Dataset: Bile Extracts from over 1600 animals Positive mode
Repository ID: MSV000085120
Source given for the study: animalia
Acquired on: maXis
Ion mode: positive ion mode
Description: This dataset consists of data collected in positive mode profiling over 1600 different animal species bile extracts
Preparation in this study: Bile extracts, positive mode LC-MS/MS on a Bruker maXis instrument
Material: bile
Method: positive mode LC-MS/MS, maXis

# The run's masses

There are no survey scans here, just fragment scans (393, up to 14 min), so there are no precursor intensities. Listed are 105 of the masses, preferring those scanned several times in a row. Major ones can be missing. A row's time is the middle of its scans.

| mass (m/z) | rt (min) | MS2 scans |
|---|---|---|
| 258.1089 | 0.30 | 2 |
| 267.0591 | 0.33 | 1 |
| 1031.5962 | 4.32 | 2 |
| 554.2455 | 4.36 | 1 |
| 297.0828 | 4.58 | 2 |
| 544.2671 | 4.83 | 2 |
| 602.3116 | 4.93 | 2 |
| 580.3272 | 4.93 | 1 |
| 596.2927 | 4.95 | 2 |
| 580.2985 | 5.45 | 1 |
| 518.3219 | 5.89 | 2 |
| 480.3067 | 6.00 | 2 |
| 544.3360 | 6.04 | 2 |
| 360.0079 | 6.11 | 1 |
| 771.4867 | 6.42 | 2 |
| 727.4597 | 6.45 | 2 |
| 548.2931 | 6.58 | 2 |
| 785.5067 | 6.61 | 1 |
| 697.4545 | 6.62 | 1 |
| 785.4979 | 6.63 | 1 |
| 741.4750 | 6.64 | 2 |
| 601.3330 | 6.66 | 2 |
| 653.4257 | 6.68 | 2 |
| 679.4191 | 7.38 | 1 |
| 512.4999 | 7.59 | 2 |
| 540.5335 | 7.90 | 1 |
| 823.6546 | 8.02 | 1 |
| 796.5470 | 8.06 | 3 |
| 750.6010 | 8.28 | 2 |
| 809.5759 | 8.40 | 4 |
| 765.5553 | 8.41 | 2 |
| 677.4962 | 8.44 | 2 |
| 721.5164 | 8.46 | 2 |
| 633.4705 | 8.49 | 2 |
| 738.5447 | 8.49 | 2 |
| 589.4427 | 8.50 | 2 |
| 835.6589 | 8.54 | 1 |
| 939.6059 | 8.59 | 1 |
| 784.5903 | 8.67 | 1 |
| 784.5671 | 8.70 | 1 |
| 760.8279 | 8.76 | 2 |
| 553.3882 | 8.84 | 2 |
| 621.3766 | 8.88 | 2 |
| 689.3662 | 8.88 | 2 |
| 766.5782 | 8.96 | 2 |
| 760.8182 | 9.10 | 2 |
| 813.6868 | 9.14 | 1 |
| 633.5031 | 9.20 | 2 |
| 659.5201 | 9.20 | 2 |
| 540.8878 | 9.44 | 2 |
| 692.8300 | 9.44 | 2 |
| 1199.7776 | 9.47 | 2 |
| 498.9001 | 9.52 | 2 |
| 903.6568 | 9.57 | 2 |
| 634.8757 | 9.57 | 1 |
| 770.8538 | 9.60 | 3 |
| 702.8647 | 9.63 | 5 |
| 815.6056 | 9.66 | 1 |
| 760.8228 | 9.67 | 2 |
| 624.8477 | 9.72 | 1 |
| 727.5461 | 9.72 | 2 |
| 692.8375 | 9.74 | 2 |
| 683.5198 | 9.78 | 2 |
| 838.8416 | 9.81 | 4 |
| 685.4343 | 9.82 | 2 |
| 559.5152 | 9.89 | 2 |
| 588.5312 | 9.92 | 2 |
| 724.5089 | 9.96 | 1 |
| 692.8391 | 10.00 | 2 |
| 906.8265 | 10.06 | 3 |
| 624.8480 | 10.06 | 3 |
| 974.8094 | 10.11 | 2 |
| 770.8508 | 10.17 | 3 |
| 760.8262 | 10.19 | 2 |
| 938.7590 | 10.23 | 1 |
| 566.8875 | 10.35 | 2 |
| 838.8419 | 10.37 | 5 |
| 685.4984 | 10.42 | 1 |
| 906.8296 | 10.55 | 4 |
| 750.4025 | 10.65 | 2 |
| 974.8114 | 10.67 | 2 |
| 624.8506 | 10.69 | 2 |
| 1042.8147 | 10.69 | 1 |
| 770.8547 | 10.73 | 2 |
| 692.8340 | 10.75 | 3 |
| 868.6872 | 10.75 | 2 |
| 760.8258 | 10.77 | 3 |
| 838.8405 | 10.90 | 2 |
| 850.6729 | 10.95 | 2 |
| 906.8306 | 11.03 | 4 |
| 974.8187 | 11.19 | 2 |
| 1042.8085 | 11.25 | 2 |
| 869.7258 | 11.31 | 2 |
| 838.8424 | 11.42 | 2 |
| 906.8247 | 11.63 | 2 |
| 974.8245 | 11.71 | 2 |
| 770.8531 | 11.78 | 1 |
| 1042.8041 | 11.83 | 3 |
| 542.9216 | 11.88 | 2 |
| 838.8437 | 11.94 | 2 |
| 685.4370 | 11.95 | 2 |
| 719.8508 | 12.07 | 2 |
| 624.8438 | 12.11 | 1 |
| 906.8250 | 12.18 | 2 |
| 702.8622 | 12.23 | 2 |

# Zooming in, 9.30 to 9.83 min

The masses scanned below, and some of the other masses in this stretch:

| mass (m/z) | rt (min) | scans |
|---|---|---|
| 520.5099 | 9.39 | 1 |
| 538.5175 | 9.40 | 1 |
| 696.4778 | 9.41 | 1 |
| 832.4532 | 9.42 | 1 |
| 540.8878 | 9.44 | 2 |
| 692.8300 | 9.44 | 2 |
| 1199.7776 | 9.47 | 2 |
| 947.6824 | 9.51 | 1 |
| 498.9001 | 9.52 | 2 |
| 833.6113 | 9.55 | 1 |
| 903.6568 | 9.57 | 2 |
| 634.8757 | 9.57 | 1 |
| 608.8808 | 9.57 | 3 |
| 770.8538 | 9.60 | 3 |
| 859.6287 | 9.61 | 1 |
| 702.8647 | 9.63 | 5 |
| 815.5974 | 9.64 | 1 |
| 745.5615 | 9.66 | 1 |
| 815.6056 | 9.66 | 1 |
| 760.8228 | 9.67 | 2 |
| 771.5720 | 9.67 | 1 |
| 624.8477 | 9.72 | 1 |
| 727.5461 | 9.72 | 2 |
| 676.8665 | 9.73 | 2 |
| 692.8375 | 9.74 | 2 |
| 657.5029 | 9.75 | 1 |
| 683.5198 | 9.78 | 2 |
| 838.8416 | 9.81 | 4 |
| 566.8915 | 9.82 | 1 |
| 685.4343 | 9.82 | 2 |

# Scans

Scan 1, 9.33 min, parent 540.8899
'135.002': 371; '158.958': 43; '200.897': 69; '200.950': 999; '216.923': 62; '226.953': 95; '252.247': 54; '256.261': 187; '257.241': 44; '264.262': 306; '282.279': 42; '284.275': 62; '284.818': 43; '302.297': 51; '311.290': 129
Likely inorganic or metal-containing ion.

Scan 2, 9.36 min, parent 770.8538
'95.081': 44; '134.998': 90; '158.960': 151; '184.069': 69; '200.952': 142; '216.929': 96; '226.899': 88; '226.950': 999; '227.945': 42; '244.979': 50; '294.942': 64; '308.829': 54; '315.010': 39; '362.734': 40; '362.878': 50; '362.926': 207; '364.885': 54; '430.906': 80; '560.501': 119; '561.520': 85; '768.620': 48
Likely salt cluster ion.

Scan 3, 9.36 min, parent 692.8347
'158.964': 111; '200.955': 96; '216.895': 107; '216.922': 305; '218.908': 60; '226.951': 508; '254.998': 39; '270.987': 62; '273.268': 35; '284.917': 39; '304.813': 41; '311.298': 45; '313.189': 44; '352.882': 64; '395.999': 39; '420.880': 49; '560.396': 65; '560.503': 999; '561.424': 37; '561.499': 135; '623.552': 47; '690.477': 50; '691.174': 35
Likely inorganic or metal-containing ion.

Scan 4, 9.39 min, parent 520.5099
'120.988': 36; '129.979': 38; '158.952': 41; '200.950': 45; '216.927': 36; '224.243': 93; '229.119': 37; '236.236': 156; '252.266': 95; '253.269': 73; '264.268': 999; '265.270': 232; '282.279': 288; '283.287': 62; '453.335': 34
The fragments point to ceramide: Cer 18:1;O2/16:0, C34H67NO3, [M+H-H2O]+.
Peak formulas, by exact mass: 236.236 C16H30N+; 252.266 C17H34N+; 264.268 C18H34N+; 282.279 C18H36NO+

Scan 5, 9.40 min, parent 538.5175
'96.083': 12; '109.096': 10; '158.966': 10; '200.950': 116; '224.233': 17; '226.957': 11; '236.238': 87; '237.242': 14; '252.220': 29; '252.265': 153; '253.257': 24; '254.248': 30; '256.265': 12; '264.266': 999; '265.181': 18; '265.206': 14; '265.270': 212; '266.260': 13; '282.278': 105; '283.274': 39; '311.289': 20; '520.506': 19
Appears at about the same time as scan 4, and together they fit one molecule, C34H67NO3, as [M+H-H2O]+ there and [M+H]+ here. Cer 18:1;O2/16:0, C34H67NO3, [M+H]+; ceramide by its class-specific fragments. Double-bond positions are not determined.
Peak formulas, by exact mass: 236.238 C16H30N+; 264.266 C18H34N+; 282.278 C18H36NO+

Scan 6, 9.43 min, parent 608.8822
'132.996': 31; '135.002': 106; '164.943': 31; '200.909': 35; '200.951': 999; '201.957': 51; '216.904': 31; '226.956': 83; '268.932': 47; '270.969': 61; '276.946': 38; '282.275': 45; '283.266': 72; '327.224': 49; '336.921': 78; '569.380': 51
Likely inorganic or metal-containing ion.

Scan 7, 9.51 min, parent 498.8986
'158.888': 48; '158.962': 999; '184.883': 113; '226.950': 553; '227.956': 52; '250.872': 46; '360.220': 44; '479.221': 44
Likely salt cluster ion.

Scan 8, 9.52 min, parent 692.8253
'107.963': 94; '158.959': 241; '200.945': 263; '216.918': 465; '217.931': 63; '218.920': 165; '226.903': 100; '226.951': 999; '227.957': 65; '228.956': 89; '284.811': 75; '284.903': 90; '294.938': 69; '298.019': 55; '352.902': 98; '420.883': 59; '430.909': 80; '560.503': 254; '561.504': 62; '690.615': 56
Likely inorganic or metal-containing ion.

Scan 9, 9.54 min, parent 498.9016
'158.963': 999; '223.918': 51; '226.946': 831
Likely salt cluster ion. A better scan would help confirm this.

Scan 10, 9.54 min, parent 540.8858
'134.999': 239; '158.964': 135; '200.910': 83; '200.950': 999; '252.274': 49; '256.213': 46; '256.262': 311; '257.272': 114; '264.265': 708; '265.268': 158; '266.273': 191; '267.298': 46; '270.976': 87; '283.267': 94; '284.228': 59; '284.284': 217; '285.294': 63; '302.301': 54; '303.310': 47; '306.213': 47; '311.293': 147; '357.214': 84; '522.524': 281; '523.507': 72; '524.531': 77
Likely inorganic or metal-containing ion. A better scan would help confirm this.

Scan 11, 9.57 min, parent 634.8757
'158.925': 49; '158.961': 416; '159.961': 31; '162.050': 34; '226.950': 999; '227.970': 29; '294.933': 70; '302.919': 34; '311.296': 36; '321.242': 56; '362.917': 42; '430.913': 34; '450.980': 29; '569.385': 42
Likely salt cluster ion.

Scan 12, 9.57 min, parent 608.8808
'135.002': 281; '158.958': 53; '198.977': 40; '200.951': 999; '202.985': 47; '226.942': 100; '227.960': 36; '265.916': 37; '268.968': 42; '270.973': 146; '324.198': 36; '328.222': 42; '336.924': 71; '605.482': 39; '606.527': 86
Likely inorganic or metal-containing ion.

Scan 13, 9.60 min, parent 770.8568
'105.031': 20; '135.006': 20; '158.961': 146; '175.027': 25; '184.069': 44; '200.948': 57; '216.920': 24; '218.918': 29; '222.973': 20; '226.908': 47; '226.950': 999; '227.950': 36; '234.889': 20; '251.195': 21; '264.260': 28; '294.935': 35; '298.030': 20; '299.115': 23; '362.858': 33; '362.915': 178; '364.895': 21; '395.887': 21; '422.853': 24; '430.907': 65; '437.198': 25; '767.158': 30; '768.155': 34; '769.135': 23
Reads as salt cluster ion (C11H7O18F6Na10+).

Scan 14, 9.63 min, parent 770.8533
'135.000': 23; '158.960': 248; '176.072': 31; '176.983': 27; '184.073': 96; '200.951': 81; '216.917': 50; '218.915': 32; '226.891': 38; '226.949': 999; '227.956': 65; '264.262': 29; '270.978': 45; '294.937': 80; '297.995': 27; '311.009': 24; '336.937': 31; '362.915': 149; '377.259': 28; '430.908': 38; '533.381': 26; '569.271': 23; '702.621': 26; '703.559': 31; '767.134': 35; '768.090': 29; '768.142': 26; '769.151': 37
Likely salt cluster ion. A better scan would help confirm this.

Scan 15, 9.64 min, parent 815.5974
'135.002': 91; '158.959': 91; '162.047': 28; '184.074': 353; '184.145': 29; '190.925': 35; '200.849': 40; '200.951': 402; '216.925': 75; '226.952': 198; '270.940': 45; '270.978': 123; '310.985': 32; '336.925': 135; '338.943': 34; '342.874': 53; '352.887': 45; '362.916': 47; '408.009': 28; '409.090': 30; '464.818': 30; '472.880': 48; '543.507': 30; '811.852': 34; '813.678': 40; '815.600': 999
Ion formula probably C48H84N2O6P+. A better scan would help confirm this.

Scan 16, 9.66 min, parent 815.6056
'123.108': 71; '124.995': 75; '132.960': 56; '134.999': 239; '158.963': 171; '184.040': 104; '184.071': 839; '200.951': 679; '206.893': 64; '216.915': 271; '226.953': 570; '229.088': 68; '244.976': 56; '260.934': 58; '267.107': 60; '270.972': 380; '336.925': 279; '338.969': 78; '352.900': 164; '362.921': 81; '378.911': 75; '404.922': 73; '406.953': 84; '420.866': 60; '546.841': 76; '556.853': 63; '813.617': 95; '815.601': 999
Ion formula probably C48H84N2O6P+. Some main peaks are unassigned, so the spectrum may be mixed.

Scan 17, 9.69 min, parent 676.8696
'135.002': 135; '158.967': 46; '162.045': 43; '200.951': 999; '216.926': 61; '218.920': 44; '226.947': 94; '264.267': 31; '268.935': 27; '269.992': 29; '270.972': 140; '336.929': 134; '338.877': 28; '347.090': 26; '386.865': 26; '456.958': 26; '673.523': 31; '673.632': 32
Likely inorganic or metal-containing ion.

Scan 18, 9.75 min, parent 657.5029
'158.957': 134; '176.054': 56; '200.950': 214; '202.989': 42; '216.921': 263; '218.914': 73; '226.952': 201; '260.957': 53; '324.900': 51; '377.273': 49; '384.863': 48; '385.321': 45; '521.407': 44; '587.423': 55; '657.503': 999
Ion formula probably C39H70NaO6+. A better scan would help confirm this.

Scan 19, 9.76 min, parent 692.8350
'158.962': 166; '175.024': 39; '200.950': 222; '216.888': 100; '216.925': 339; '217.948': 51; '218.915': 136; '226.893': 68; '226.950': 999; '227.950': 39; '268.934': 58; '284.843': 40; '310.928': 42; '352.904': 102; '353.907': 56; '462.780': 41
Likely inorganic or metal-containing ion.

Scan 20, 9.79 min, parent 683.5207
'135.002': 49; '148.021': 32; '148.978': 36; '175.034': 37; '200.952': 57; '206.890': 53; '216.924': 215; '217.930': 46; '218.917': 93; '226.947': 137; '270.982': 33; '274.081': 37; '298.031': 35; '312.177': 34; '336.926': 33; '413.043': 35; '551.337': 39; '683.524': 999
Ion formula probably C41H72NaO6+. This ion alone may not settle the call.

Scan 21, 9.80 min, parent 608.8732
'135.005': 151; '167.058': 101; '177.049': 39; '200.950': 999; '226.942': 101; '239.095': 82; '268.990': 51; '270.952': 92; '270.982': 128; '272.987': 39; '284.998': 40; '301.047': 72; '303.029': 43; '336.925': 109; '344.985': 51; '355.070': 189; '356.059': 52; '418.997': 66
Likely inorganic or metal-containing ion.

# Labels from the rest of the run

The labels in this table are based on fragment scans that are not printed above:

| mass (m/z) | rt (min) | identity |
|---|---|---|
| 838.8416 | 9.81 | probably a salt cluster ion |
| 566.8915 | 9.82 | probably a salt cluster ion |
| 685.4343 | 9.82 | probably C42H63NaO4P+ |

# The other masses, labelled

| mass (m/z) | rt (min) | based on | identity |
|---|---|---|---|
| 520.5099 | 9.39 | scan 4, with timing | probably [M+H-H2O]+ of the molecule that gives 538.5175 (Cer 18:1;O2/16:0) |
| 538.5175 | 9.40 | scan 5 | Cer 18:1;O2/16:0, C34H67NO3 [M+H]+ |
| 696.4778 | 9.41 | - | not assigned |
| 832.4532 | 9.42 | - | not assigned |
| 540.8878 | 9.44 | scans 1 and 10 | probably an inorganic or metal-containing ion |
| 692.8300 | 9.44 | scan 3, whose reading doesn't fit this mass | not assigned |
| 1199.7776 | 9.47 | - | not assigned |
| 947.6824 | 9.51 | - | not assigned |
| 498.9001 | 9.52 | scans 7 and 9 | probably a salt cluster ion |
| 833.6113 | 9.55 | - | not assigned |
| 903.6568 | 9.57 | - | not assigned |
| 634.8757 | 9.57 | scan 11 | probably a salt cluster ion |
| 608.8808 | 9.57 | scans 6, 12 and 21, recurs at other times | probably an inorganic or metal-containing ion (perhaps background, or a peak's tail) |
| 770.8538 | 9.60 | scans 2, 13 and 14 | probably a salt cluster ion |
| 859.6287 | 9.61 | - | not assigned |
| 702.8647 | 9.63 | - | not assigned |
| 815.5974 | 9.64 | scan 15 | tentatively C48H84N2O6P+ |
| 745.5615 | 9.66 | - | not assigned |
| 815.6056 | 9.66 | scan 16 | tentatively C48H84N2O6P+ (the spectrum may be mixed) |
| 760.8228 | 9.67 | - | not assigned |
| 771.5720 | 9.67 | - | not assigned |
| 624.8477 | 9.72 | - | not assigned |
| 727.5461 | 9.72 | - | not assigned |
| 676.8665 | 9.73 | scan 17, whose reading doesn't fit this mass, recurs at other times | not assigned (perhaps background, or a peak's tail) |
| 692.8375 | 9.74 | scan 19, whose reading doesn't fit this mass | not assigned |
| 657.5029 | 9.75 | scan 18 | tentatively C39H70NaO6+ |
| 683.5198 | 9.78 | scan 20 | tentatively C41H72NaO6+ |

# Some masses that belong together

- At 9.40 min, 2 masses probably come from one molecule, Cer 18:1;O2/16:0 (C34H67NO3): 538.5175 [M+H]+ and 520.5099 [M+H-H2O]+.